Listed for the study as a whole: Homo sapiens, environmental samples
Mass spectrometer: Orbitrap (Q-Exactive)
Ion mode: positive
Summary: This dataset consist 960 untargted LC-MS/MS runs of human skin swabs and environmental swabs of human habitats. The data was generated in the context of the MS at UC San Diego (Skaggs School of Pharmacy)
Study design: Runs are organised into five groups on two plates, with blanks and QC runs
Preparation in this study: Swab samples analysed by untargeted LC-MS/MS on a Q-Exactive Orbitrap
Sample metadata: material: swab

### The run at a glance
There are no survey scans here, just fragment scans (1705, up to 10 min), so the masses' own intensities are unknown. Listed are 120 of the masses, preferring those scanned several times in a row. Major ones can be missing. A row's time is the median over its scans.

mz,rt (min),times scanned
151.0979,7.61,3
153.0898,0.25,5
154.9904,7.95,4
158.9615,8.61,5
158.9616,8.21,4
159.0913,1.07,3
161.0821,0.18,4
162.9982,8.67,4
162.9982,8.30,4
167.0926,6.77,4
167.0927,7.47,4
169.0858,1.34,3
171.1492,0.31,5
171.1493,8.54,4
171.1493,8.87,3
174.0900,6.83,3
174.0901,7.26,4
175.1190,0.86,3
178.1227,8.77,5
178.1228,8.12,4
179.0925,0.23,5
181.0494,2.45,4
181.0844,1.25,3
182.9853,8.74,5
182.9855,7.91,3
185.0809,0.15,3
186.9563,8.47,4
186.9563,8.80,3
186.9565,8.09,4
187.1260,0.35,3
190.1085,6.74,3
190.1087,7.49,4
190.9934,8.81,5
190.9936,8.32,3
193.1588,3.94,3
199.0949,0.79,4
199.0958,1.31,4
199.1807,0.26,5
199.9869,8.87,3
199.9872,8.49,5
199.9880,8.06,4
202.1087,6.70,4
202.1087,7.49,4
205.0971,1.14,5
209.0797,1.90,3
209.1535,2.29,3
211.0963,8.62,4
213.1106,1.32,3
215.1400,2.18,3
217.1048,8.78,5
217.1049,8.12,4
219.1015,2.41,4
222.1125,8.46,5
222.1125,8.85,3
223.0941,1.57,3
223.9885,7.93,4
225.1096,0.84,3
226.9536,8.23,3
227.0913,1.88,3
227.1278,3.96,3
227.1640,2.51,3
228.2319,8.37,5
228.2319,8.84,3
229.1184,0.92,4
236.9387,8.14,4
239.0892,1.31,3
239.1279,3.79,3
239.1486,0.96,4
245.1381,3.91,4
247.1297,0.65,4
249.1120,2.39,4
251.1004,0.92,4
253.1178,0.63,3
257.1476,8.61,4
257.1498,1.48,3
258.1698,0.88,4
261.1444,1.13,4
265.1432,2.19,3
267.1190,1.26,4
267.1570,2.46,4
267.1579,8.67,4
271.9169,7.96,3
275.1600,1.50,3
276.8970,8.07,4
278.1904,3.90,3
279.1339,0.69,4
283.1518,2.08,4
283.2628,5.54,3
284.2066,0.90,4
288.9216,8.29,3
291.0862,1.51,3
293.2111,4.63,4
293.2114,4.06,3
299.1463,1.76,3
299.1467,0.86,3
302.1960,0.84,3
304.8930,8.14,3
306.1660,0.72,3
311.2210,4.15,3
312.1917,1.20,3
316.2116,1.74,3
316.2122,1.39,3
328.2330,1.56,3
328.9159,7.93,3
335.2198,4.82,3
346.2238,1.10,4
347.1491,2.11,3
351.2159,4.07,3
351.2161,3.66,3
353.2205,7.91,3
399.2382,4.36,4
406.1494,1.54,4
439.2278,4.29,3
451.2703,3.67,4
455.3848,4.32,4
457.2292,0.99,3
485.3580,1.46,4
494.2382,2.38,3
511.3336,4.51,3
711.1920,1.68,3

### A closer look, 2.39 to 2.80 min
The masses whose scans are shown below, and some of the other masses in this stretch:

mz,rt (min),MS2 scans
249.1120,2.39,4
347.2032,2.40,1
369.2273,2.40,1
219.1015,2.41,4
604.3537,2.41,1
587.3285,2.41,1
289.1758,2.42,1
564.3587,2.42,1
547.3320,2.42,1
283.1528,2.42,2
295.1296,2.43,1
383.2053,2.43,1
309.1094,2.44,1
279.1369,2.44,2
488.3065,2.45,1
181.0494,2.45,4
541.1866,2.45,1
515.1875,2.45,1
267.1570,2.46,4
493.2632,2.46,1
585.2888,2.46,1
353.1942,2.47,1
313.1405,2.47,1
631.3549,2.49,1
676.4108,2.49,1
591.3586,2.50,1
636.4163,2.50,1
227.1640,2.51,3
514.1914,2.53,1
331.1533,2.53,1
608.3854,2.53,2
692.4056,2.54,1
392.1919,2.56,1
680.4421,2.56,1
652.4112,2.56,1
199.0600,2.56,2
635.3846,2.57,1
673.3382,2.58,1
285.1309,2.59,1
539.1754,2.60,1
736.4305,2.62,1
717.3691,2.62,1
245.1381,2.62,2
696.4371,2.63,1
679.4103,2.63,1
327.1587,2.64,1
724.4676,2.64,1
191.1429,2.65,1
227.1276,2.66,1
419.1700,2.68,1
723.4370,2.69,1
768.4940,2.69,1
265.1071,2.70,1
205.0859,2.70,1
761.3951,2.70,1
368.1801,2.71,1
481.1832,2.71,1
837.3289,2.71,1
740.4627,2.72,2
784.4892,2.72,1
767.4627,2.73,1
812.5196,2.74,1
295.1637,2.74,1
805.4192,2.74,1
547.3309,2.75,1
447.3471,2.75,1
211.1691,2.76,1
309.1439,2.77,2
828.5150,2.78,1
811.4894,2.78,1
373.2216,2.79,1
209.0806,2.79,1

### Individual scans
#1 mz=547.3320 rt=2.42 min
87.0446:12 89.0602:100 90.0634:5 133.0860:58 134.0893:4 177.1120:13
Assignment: Likely dodecaethylene glycol, OCCOCCOCCOCCOCCOCCOCCOCCOCCOCCOCCOCCO (C24H50O13, [M+H]+).
Peak assignments:
87.0446: C4H7O2+
89.0602: C4H9O2+
133.0860: C6H13O3+
177.1120: C8H17O4+
Ranked candidates for C24H50O13 [M+H]+:
dodecaethylene glycol, OCCOCCOCCOCCOCCOCCOCCOCCOCCOCCOCCOCCO: 84%
not listed: 16%

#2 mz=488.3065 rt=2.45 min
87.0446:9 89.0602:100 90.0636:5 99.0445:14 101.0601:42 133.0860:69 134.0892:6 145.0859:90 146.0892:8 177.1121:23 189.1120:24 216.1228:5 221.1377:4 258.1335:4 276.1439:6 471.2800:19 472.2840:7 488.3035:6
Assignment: Tentatively CCOC(=O)CCOCCOCCOCCOCCOCCOCCOCCOCCO (C21H42O11, [M+NH4]+).
Peak assignments:
87.0446: C4H7O2+
89.0602: C4H9O2+
99.0445: C5H7O2+
101.0601: C5H9O2+
133.0860: C6H13O3+
145.0859: C7H13O3+
177.1121: C8H17O4+
189.1120: C9H17O4+
216.1228: C10H18NO4+
221.1377: C10H21O5+
258.1335: C12H20NO5+
471.2800: C21H43O11+ loss of NH3
488.3035: precursor
Ranked candidates for C21H42O11 [M+NH4]+:
CCOC(=O)CCOCCOCCOCCOCCOCCOCCOCCOCCO: 64%
not listed: 36%

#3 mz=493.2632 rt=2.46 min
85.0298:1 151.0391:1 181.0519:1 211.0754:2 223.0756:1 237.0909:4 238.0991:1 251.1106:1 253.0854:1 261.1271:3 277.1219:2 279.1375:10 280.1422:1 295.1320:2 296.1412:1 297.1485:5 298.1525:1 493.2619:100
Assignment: Comes out with scan 2, and together they fit one molecule, C21H42O11, as [M+NH4]+ there and [M+Na]+ here. That would make the ion C21H42NaO11+.

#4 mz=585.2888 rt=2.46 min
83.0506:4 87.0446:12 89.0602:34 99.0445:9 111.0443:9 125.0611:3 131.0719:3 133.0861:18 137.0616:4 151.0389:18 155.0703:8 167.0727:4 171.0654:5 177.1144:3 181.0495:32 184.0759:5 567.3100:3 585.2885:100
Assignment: Comes out with scan 1, and the two masses fit one molecule, C24H50O13, as [M+H]+ there and [M+K]+ here. Tentatively dodecaethylene glycol, OCCOCCOCCOCCOCCOCCOCCOCCOCCOCCOCCOCCO or a related isomer (C24H50O13, [M+K]+). A better scan would help confirm this.
Peak assignments:
87.0446: C4H7O2+
89.0602: C4H9O2+
99.0445: C5H7O2+
111.0443: C6H7O2+
133.0861: C6H13O3+
151.0389: C8H7O3+
155.0703: C8H11O3+
171.0654: C8H11O4+
181.0495: C9H9O4+
585.2885: precursor
Ranked candidates for C24H50O13 [M+K]+:
dodecaethylene glycol, OCCOCCOCCOCCOCCOCCOCCOCCOCCOCCOCCOCCO: 34%
not listed: 66%

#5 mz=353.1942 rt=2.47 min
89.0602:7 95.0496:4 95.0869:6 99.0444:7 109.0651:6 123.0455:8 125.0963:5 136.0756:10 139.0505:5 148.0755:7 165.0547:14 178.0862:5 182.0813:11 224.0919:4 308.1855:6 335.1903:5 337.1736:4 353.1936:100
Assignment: By mass alone: 139.0505 C6H7N2O2+, 136.0756 C8H10NO+, 125.0963 C8H13O+, 109.0651 C7H9O+, 99.0444 C5H7O2+, 95.0496 C6H7O+, 89.0602 C4H9O2+.

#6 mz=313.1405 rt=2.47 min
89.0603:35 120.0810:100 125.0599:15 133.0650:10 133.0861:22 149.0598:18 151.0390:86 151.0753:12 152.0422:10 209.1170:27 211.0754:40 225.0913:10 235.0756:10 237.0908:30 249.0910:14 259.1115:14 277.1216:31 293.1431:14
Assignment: Likely metal adduct ion.

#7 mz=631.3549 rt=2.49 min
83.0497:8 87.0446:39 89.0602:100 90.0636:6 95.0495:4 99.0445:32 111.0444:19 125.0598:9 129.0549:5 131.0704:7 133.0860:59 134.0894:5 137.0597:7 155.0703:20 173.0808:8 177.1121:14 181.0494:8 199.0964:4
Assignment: Likely formula C28H54O15 ([M+H]+, ion C28H55O15+).
Peak assignments:
83.0497: C5H7O+
87.0446: C4H7O2+
89.0602: C4H9O2+
95.0495: C6H7O+
99.0445: C5H7O2+
111.0444: C6H7O2+
125.0598: C7H9O2+
129.0549: C6H9O3+
131.0704: C6H11O3+
133.0860: C6H13O3+
137.0597: C8H9O2+
155.0703: C8H11O3+
173.0808: C8H13O4+
177.1121: C8H17O4+
181.0494: C9H9O4+
199.0964: C10H15O4+
Ranked candidates for C28H54O15 [M+H]+:
OCCOCCOCCOCCOCCOCCOC1COC2C(OCCOCCOCCOCCOCCO)COC12 (in silico): 17%
not listed: 83%

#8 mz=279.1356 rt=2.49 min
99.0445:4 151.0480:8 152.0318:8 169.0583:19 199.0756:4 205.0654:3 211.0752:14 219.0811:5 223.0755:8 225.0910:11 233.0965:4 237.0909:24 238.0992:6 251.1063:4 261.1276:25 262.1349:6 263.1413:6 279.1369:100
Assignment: By mass alone: 99.0445 C5H7O2+.

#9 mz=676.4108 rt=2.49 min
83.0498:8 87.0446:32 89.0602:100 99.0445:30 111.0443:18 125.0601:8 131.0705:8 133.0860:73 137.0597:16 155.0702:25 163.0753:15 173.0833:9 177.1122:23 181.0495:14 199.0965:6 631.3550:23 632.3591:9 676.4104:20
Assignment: Tentative composition C30H62NO15+.
Peak assignments:
83.0498: C5H7O+
87.0446: C4H7O2+
89.0602: C4H9O2+
99.0445: C5H7O2+
111.0443: C6H7O2+
125.0601: C7H9O2+
131.0705: C6H11O3+
133.0860: C6H13O3+
137.0597: C8H9O2+
155.0702: C8H11O3+
163.0753: C10H11O2+
177.1122: C8H17O4+
181.0495: C9H9O4+
199.0965: C10H15O4+
631.3550: C28H55O15+ loss of C2H7N
676.4104: precursor
Ranked candidates for C30H58O15 [M+NH4]+:
CCOCCOCCOCCOCCOCCOC1COC2C(OCCOCCOCCOCCOCCOCCO)COC12 (in silico): 12%
not listed: 88%

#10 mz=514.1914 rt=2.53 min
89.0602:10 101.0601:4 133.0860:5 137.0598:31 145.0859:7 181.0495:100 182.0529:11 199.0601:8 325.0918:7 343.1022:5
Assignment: Tentatively COc1cc(CO)ccc1OC1OC(COC(=O)c2cc(OC)c(O)c(OC)c2)C(O)C(O)C1O or a related isomer (C23H28O12, [M+NH4]+). Likely class: Tannins.
Peak assignments:
89.0602: C4H9O2+
101.0601: C5H9O2+
133.0860: C6H13O3+
137.0598: C8H9O2+
145.0859: C7H13O3+
181.0495: C9H9O4+
199.0601: C9H11O5+
325.0918: C15H17O8+ loss of C8H15NO4
343.1022: C15H19O9+ loss of C8H13NO3

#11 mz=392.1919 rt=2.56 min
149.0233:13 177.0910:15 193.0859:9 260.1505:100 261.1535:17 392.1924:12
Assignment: Reads as magnesium adduct ion (MgC16H33N2O5Cl+).

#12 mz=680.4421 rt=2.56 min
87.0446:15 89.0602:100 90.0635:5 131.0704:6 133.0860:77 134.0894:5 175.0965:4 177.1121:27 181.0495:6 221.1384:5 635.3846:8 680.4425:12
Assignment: Likely formula C30H62O15 ([M+NH4]+, ion C30H66NO15+). Likely class: Organooxygen compounds.
Peak assignments:
87.0446: C4H7O2+
89.0602: C4H9O2+
131.0704: C6H11O3+
133.0860: C6H13O3+
175.0965: C8H15O4+
177.1121: C8H17O4+
181.0495: C9H9O4+
221.1384: C10H21O5+
635.3846: C28H59O15+ loss of C2H7N
680.4425: precursor
Ranked candidates for C30H62O15 [M+NH4]+:
CCOCCOCCOCCOCCOCCOCCOCCOCCOCCOCCOCCOCCOCCOCCO: 43%
OCCOCCOCCOCCOCCOCCOCCCCOCCOCCOCCOCCOCCOCCOCCO: 17%
not listed: 40%

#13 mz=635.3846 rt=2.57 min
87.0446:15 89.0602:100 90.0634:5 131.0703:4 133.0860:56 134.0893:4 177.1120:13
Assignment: Likely HO-PEG14-OH, OCCOCCOCCOCCOCCOCCOCCOCCOCCOCCOCCOCCOCCOCCO (C28H58O15, [M+H]+).
Peak assignments:
87.0446: C4H7O2+
89.0602: C4H9O2+
131.0703: C6H11O3+
133.0860: C6H13O3+
177.1120: C8H17O4+
Ranked candidates for C28H58O15 [M+H]+:
HO-PEG14-OH, OCCOCCOCCOCCOCCOCCOCCOCCOCCOCCOCCOCCOCCOCCO: 83%
not listed: 17%

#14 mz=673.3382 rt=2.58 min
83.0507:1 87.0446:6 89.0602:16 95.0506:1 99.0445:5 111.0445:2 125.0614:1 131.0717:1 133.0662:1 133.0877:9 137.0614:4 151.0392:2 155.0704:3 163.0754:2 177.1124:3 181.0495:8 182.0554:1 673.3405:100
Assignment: Appears at about the same time as scan 13, and together they fit one molecule, C28H58O15, as [M+H]+ there and [M+K]+ here. Going by this scan only: By mass alone: 155.0704 C8H11O3+, 111.0445 C6H7O2+, 99.0445 C5H7O2+, 89.0602 C4H9O2+, 87.0446 C4H7O2+.

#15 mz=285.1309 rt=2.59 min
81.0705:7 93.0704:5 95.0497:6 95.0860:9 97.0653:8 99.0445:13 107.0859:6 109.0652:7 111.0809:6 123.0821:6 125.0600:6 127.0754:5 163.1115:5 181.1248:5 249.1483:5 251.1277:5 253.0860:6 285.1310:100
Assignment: Tentative composition C12H22NaO6+. A better scan would help confirm this.
Peak assignments:
81.0705: C6H9+
93.0704: C7H9+
95.0497: C6H7O+
95.0860: C7H11+ loss of C5H11NaO6
97.0653: C6H9O+ loss of C6H13NaO5
99.0445: C5H7O2+ loss of C7H15NaO4
107.0859: C8H11+
109.0652: C7H9O+
111.0809: C7H11O+ loss of C5H11NaO5
125.0600: C7H9O2+
127.0754: C7H11O2+ loss of C5H11NaO4
163.1115: C11H15O+
285.1310: precursor

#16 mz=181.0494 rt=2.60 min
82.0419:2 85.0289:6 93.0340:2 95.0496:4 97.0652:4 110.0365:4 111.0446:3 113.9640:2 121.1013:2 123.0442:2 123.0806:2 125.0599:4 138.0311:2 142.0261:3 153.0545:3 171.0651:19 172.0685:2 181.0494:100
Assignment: Tentatively Syringic acid, COc1cc(C(=O)O)cc(OC)c1O (C9H10O5, [M+H-H2O]+).
Peak assignments:
85.0289: C4H5O2+ loss of C5H4O2
93.0340: C6H5O+ loss of C3H4O3
95.0496: C6H7O+ loss of C3H2O3
97.0652: C6H9O+ loss of C3O3
110.0365: C6H6O2+•
111.0446: C6H7O2+ loss of C3H2O2
123.0442: C7H7O2+ loss of C2H2O2
125.0599: C7H9O2+ loss of C2O2
138.0311: C7H6O3+•
142.0261: C6H6O4+•
153.0545: C8H9O3+ loss of CO
181.0494: precursor
Ranked candidates for C9H10O5 [M+H-H2O]+:
Syringic acid, COc1cc(C(=O)O)cc(OC)c1O: 57%
3-Hydroxy-4,5-dimethoxybenzoic acid, COc1cc(C(=O)O)cc(O)c1OC: 4%
not listed: 39%

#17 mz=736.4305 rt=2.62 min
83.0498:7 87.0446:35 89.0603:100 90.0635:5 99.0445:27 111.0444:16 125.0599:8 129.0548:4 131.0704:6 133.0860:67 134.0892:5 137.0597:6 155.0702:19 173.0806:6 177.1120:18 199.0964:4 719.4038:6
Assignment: Likely formula C32H62O17 ([M+NH4]+, ion C32H66NO17+).
Peak assignments:
83.0498: C5H7O+
87.0446: C4H7O2+
89.0603: C4H9O2+
99.0445: C5H7O2+
111.0444: C6H7O2+
125.0599: C7H9O2+
129.0548: C6H9O3+
131.0704: C6H11O3+
133.0860: C6H13O3+
137.0597: C8H9O2+
155.0702: C8H11O3+
173.0806: C8H13O4+
177.1120: C8H17O4+
199.0964: C10H15O4+
Ranked candidates for C32H62O17 [M+NH4]+:
OCCOCCOCCOCCOCCOCCOCCOC1COC2C(OCCOCCOCCOCCOCCOCCO)COC12 (in silico): 12%
not listed: 88%

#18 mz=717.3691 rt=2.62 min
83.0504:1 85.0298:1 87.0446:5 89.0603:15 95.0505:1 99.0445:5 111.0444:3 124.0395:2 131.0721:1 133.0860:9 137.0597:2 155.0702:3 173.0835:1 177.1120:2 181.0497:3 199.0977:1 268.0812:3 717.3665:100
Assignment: By mass alone: 155.0702 C8H11O3+, 133.0860 C6H13O3+, 124.0395 C6H6NO2+, 111.0444 C6H7O2+, 99.0445 C5H7O2+, 89.0603 C4H9O2+, 87.0446 C4H7O2+.

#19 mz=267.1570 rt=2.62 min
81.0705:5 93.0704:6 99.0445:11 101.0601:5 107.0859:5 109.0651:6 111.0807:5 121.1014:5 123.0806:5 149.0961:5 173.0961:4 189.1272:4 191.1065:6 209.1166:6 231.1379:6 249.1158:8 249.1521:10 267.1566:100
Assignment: Likely formula C13H24O4 ([M+Na]+, ion C13H24NaO4+). This ion alone may not settle the call.
Peak assignments:
81.0705: C6H9+ loss of C7H15NaO4
93.0704: C7H9+
99.0445: C5H7O2+ loss of C8H17NaO2
101.0601: C5H9O2+ loss of C8H15NaO2
107.0859: C8H11+
109.0651: C7H9O+
111.0807: C7H11O+ loss of C6H13NaO3
121.1014: C9H13+
123.0806: C8H11O+
149.0961: C10H13O+
189.1272: C13H17O+
267.1566: precursor

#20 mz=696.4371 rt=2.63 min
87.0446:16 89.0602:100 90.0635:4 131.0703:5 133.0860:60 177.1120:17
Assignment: Likely HO-PEG15-OH, OCCOCCOCCOCCOCCOCCOCCOCCOCCOCCOCCOCCOCCOCCOCCO (C30H62O16, [M+NH4]+). Likely class: Organooxygen compounds.
Peak assignments:
87.0446: C4H7O2+
89.0602: C4H9O2+
131.0703: C6H11O3+
133.0860: C6H13O3+
177.1120: C8H17O4+
Ranked candidates for C30H62O16 [M+NH4]+:
HO-PEG15-OH, OCCOCCOCCOCCOCCOCCOCCOCCOCCOCCOCCOCCOCCOCCOCCO: 89%
not listed: 11%

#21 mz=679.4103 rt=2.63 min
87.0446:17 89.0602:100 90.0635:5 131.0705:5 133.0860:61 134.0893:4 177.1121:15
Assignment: Elutes with scan 20, and together they fit one molecule, C30H62O16, as [M+NH4]+ there and [M+H]+ here. Likely HO-PEG15-OH, OCCOCCOCCOCCOCCOCCOCCOCCOCCOCCOCCOCCOCCOCCOCCO (C30H62O16, [M+H]+).
Peak assignments:
87.0446: C4H7O2+
89.0602: C4H9O2+
131.0705: C6H11O3+
133.0860: C6H13O3+
177.1121: C8H17O4+
Ranked candidates for C30H62O16 [M+H]+:
HO-PEG15-OH, OCCOCCOCCOCCOCCOCCOCCOCCOCCOCCOCCOCCOCCOCCOCCO: 86%
not listed: 14%

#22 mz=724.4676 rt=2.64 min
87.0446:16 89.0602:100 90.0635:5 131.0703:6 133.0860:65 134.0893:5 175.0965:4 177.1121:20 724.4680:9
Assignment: Tentative composition C32H70NO16+.
Peak assignments:
87.0446: C4H7O2+
89.0602: C4H9O2+
131.0703: C6H11O3+
133.0860: C6H13O3+
175.0965: C8H15O4+
177.1121: C8H17O4+
724.4680: precursor
Ranked candidates for C32H66O16 [M+NH4]+:
OCCOCCOCCOCCOCCOCCOCCOCCCCOCCOCCOCCOCCOCCOCCOCCO (in silico): 11%
CCOCCOCCOCCOCCOCCOCCOCCOCCOCCOCCOCCOCCOCCOCCOCCO: 4%
not listed: 85%

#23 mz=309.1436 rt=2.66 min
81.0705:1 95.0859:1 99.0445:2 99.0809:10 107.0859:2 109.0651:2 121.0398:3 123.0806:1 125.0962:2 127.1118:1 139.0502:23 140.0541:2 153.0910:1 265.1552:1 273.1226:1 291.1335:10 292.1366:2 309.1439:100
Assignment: Level 4: C15H20N2O5 | [M+H]+.
Peak assignments:
81.0705: C6H9+
95.0859: C7H11+
99.0445: C5H7O2+
99.0809: C6H11O+
107.0859: C8H11+
109.0651: C7H9O+
121.0398: C6H5N2O+ loss of C9H16O4
123.0806: C8H11O+ loss of C7H10N2O4
125.0962: C8H13O+ loss of C7H8N2O4
127.1118: C8H15O+ loss of C7H6N2O4
139.0502: C6H7N2O2+ loss of C9H14O3
153.0910: C9H13O2+ loss of C6H8N2O3
265.1552: C14H21N2O3+ loss of CO2
291.1335: C15H19N2O4+ loss of H2O
309.1439: precursor

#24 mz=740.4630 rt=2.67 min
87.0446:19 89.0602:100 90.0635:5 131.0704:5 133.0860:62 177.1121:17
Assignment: Likely HO-PEG16-OH, OCCOCCOCCOCCOCCOCCOCCOCCOCCOCCOCCOCCOCCOCCOCCOCCO (C32H66O17, [M+NH4]+).
Peak assignments:
87.0446: C4H7O2+
89.0602: C4H9O2+
131.0704: C6H11O3+
133.0860: C6H13O3+
177.1121: C8H17O4+
Ranked candidates for C32H66O17 [M+NH4]+:
HO-PEG16-OH, OCCOCCOCCOCCOCCOCCOCCOCCOCCOCCOCCOCCOCCOCCOCCOCCO: 84%
not listed: 16%

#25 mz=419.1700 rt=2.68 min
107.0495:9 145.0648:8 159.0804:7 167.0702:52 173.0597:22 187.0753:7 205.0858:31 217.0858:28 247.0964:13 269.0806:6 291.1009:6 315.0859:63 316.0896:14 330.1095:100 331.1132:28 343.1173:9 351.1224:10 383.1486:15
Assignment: [M+H]+ of C22H26O8; probably syringaresinol, COc1cc(C2OCC3C(c4cc(OC)c(O)c(OC)c4)OCC23)cc(OC)c1O or a near isomer.
Peak assignments:
107.0495: C7H7O+
145.0648: C10H9O+
159.0804: C11H11O+
167.0702: C9H11O3+
173.0597: C11H9O2+
187.0753: C12H11O2+
205.0858: C12H13O3+
217.0858: C13H13O3+
247.0964: C14H15O4+ loss of C8H12O4
269.0806: C16H13O4+ loss of C6H14O4
291.1009: C19H15O3+
315.0859: C17H15O6+ loss of C5H12O2
330.1095: C18H18O6+•
343.1173: C19H19O6+ loss of C3H8O2
351.1224: C21H19O5+
383.1486: C22H23O6+ loss of 2 H2O
Ranked candidates for C22H26O8 [M+H]+:
syringaresinol, COc1cc(C2OCC3C(c4cc(OC)c(O)c(OC)c4)OCC23)cc(OC)c1O: 44%
not listed: 56%

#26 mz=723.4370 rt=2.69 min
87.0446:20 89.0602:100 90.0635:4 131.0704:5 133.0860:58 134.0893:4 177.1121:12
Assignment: Appears at about the same time as scan 24, and together they fit one molecule, C32H66O17, as [M+NH4]+ there and [M+H]+ here. HO-PEG16-OH, OCCOCCOCCOCCOCCOCCOCCOCCOCCOCCOCCOCCOCCOCCOCCOCCO; C32H66O17, [M+H]+. No standard was run.
Peak assignments:
87.0446: C4H7O2+
89.0602: C4H9O2+
131.0704: C6H11O3+
133.0860: C6H13O3+
177.1121: C8H17O4+
Ranked candidates for C32H66O17 [M+H]+:
HO-PEG16-OH, OCCOCCOCCOCCOCCOCCOCCOCCOCCOCCOCCOCCOCCOCCOCCOCCO: 95%
not listed: 5%

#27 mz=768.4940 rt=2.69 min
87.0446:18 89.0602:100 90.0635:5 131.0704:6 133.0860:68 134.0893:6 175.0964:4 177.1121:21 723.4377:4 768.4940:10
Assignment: Likely formula C34H70O17 ([M+NH4]+, ion C34H74NO17+).
Peak assignments:
87.0446: C4H7O2+
89.0602: C4H9O2+
131.0704: C6H11O3+
133.0860: C6H13O3+
175.0964: C8H15O4+
177.1121: C8H17O4+
723.4377: C32H67O17+ loss of C2H7N
768.4940: precursor
Ranked candidates for C34H70O17 [M+NH4]+:
CCC(CO)(COCCOCCOCCOCCOCCOCCOCCO)COCCOCCOCCOCCOCCOCCOCCO (in silico): 7%
CCC(COCCOCCOCCOCCO)(COCCOCCOCCOCCOCCO)COCCOCCOCCOCCOCCO (in silico): 4%
not listed: 89%

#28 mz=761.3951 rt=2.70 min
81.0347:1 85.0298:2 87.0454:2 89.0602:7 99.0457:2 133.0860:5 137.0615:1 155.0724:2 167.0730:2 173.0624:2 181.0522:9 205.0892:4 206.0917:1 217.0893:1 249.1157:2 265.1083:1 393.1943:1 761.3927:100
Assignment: By mass alone: 133.0860 C6H13O3+, 89.0602 C4H9O2+.

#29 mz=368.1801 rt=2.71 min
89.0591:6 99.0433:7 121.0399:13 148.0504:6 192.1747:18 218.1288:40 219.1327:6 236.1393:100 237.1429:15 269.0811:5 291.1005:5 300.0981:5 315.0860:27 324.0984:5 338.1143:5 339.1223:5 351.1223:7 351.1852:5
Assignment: Likely formula C17H25N3O6 ([M+H]+, ion C17H26N3O6+).
Peak assignments:
89.0591: C4H9O2+
99.0433: C5H7O2+
121.0399: C6H5N2O+
148.0504: C7H6N3O+
192.1747: C13H22N+ loss of C4H4N2O6
218.1288: C12H16N3O+ loss of C5H10O5
236.1393: C12H18N3O2+ loss of C5H8O4
Ranked candidates for C17H25N3O6 [M+H]+:
CCCCCC(O)c1cnc2ccn(C3OC(CO)C(O)C3O)c(=O)n12 (in silico): 16%
CCCC(=O)CC(C)=Cc1cn(C2OC(CO)C(O)C2O)c(=O)nc1N: 5%
not listed: 79%

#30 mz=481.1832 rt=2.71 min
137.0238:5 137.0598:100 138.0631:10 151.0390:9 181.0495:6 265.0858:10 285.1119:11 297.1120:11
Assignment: Likely formula C27H28O8 ([M+H]+, ion C27H29O8+).
Peak assignments:
137.0238: C7H5O3+
137.0598: C8H9O2+
151.0390: C8H7O3+
181.0495: C9H9O4+
265.0858: C17H13O3+
285.1119: C17H17O4+ loss of C10H12O4
297.1120: C18H17O4+ loss of C9H12O4

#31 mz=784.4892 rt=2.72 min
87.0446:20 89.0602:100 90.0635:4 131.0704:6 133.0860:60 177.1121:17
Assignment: Likely HO-PEG17-OH, OCCOCCOCCOCCOCCOCCOCCOCCOCCOCCOCCOCCOCCOCCOCCOCCOCCO (C34H70O18, [M+NH4]+). Likely class: Organooxygen compounds.
Peak assignments:
87.0446: C4H7O2+
89.0602: C4H9O2+
131.0704: C6H11O3+
133.0860: C6H13O3+
177.1121: C8H17O4+
Ranked candidates for C34H70O18 [M+NH4]+:
HO-PEG17-OH, OCCOCCOCCOCCOCCOCCOCCOCCOCCOCCOCCOCCOCCOCCOCCOCCOCCO: 87%
not listed: 13%

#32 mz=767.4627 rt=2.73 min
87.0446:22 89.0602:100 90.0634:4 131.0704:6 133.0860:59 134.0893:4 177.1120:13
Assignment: Appears at about the same time as scan 31, and together they fit one molecule, C34H70O18, as [M+NH4]+ there and [M+H]+ here. Likely HO-PEG17-OH, OCCOCCOCCOCCOCCOCCOCCOCCOCCOCCOCCOCCOCCOCCOCCOCCOCCO (C34H70O18, [M+H]+). Likely class: Organooxygen compounds.
Peak assignments:
87.0446: C4H7O2+
89.0602: C4H9O2+
131.0704: C6H11O3+
133.0860: C6H13O3+
177.1120: C8H17O4+
Ranked candidates for C34H70O18 [M+H]+:
HO-PEG17-OH, OCCOCCOCCOCCOCCOCCOCCOCCOCCOCCOCCOCCOCCOCCOCCOCCOCCO: 80%
not listed: 20%

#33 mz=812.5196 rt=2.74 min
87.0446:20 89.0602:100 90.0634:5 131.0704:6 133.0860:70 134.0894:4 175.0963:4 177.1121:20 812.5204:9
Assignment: Likely formula C36H74O18 ([M+NH4]+, ion C36H78NO18+).
Peak assignments:
87.0446: C4H7O2+
89.0602: C4H9O2+
131.0704: C6H11O3+
133.0860: C6H13O3+
175.0963: C8H15O4+
177.1121: C8H17O4+
812.5204: precursor

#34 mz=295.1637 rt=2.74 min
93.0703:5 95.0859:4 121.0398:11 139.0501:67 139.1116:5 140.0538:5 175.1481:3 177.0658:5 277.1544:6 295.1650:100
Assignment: Likely formula C15H22N2O4 ([M+H]+, ion C15H23N2O4+).
Peak assignments:
93.0703: C7H9+
95.0859: C7H11+
121.0398: C6H5N2O+ loss of C9H18O3
139.0501: C6H7N2O2+ loss of C9H16O2
139.1116: C9H15O+ loss of C6H8N2O3
175.1481: C13H19+ loss of C2H4N2O4
177.0658: C9H9N2O2+ loss of C6H14O2
277.1544: C15H21N2O3+ loss of H2O
295.1650: precursor

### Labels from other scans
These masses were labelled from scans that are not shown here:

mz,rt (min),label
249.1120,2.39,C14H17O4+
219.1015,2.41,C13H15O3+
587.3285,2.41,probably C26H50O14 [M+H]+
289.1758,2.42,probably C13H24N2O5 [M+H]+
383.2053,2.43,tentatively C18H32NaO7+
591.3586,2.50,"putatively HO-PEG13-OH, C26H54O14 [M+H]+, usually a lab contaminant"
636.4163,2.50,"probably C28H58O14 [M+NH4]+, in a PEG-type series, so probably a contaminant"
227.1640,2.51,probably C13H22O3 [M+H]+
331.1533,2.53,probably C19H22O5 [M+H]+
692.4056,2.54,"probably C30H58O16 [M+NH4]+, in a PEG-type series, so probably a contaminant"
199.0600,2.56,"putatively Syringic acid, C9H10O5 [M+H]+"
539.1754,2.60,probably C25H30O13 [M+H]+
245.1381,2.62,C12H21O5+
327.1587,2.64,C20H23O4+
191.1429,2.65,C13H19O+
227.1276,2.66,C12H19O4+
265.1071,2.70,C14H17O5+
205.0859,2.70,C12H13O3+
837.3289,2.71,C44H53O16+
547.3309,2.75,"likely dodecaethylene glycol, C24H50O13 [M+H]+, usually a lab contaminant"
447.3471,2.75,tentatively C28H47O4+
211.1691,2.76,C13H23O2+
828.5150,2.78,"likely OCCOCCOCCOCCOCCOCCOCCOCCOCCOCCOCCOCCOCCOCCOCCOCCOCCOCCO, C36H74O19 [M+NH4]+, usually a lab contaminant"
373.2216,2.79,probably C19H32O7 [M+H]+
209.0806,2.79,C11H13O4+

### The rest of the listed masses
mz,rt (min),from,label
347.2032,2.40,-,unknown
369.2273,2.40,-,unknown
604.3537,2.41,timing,probably [M+NH4]+ of the molecule that gives 587.3285 (C26H50O14)
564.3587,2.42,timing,"probably [M+NH4]+ of the molecule that gives 547.3320 (likely dodecaethylene glycol), usually a lab contaminant"
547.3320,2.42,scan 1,"likely dodecaethylene glycol, C24H50O13 [M+H]+, usually a lab contaminant"
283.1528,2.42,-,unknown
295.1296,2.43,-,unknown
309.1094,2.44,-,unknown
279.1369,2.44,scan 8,unknown
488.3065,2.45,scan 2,"tentatively CCOC(=O)CCOCCOCCOCCOCCOCCOCCOCCOCCO, C21H42O11 [M+NH4]+, usually a lab contaminant"
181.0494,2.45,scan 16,"tentatively Syringic acid, C9H10O5 [M+H-H2O]+"
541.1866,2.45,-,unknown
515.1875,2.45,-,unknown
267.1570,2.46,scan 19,probably C13H24O4 [M+Na]+
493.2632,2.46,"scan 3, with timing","probably [M+Na]+ of the molecule that gives 488.3065 (tentatively CCOC(=O)CCOCCOCCOCCOCCOCCOCCOCCOCCO), usually a lab contaminant"
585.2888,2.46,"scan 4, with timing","probably [M+K]+ of the molecule that gives 547.3320 (likely dodecaethylene glycol), usually a lab contaminant"
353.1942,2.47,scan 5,unknown
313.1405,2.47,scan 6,probably a metal adduct ion
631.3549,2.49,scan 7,probably C28H54O15 [M+H]+
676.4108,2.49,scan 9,"tentatively C30H62NO15+, in a PEG-type series, so probably a contaminant"
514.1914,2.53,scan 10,"tentatively COc1cc(CO)ccc1OC1OC(COC(=O)c2cc(OC)c(O)c(OC)c2)C(O)C(O)C1O or an isomer, C23H28O12 [M+NH4]+"
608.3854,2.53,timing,"probably [M+NH4]+ of the molecule that gives 591.3586 (putatively HO-PEG13-OH), usually a lab contaminant"
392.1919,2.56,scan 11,probably a magnesium adduct ion
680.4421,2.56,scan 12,"probably C30H62O15 [M+NH4]+, in a PEG-type series, so probably a contaminant"
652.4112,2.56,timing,"probably [M+NH4]+ of the molecule that gives 635.3846 (likely HO-PEG14-OH), usually a lab contaminant"
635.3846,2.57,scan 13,"likely HO-PEG14-OH, C28H58O15 [M+H]+, usually a lab contaminant"
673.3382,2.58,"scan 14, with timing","probably [M+K]+ of the molecule that gives 635.3846 (likely HO-PEG14-OH), usually a lab contaminant"
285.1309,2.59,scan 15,tentatively C12H22NaO6+
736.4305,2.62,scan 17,"probably C32H62O17 [M+NH4]+, in a PEG-type series, so probably a contaminant"
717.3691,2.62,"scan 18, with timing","probably [M+K]+ of the molecule that gives 679.4103 (likely HO-PEG15-OH), usually a lab contaminant"
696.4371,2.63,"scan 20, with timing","probably [M+NH4]+ of the molecule that gives 679.4103 (likely HO-PEG15-OH), usually a lab contaminant"
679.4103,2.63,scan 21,"likely HO-PEG15-OH, C30H62O16 [M+H]+, usually a lab contaminant"
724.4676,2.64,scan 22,"tentatively C32H70NO16+, in a PEG-type series, so probably a contaminant"
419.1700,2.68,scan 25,"likely syringaresinol or an isomer, C22H26O8 [M+H]+"
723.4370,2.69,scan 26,"HO-PEG16-OH, C32H66O17 [M+H]+, usually a lab contaminant"
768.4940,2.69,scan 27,"probably C34H70O17 [M+NH4]+, in a PEG-type series, so probably a contaminant"
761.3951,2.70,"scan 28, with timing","probably [M+K]+ of the molecule that gives 723.4370 (HO-PEG16-OH), usually a lab contaminant"
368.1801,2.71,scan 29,probably C17H25N3O6 [M+H]+
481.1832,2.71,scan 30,probably C27H28O8 [M+H]+
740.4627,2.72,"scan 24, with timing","probably [M+NH4]+ of the molecule that gives 723.4370 (HO-PEG16-OH), usually a lab contaminant"
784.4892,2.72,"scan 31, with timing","probably [M+NH4]+ of the molecule that gives 767.4627 (likely HO-PEG17-OH), usually a lab contaminant"
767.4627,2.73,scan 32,"likely HO-PEG17-OH, C34H70O18 [M+H]+, usually a lab contaminant"
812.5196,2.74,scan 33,"probably C36H74O18 [M+NH4]+, in a PEG-type series, so probably a contaminant"
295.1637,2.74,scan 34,probably C15H22N2O4 [M+H]+
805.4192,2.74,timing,"probably [M+K]+ of the molecule that gives 767.4627 (likely HO-PEG17-OH), usually a lab contaminant"
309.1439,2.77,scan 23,probably C15H20N2O5 [M+H]+
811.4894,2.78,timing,"probably [M+H]+ of the molecule that gives 828.5150 (C36H74O19), usually a lab contaminant"

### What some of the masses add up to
- At 2.41 min, 2 masses probably come from one molecule, C26H50O14: 587.3285 [M+H]+ and 604.3537 [M+NH4]+.
- At 2.42 min, 3 masses probably come from one molecule, likely dodecaethylene glycol (C24H50O13), usually a lab contaminant: 547.3320 [M+H]+, 564.3587 [M+NH4]+ and 585.2888 [M+K]+.
- At 2.45 min, 2 masses probably come from one molecule, tentatively CCOC(=O)CCOCCOCCOCCOCCOCCOCCOCCOCCO (C21H42O11), usually a lab contaminant: 488.3065 [M+NH4]+ and 493.2632 [M+Na]+.
- At 2.50 min, 2 masses probably come from one molecule, putatively HO-PEG13-OH (C26H54O14), usually a lab contaminant: 591.3586 [M+H]+ and 608.3854 [M+NH4]+.
- At 2.57 min, 3 masses probably come from one molecule, likely HO-PEG14-OH (C28H58O15), usually a lab contaminant: 635.3846 [M+H]+, 652.4112 [M+NH4]+ and 673.3382 [M+K]+.
- At 2.63 min, 3 masses probably come from one molecule, likely HO-PEG15-OH (C30H62O16), usually a lab contaminant: 679.4103 [M+H]+, 696.4371 [M+NH4]+ and 717.3691 [M+K]+.
- At 2.69 min, 3 masses probably come from one molecule, HO-PEG16-OH (C32H66O17), usually a lab contaminant: 723.4370 [M+H]+, 740.4627 [M+NH4]+ and 761.3951 [M+K]+.
- At 2.73 min, 3 masses probably come from one molecule, likely HO-PEG17-OH (C34H70O18), usually a lab contaminant: 767.4627 [M+H]+, 784.4892 [M+NH4]+ and 805.4192 [M+K]+.
- At 2.78 min, 2 masses probably come from one molecule, likely OCCOCCOCCOCCOCCOCCOCCOCCOCCOCCOCCOCCOCCOCCOCCOCCOCCOCCO (C36H74O19), usually a lab contaminant: 828.5150 [M+NH4]+ and 811.4894 [M+H]+.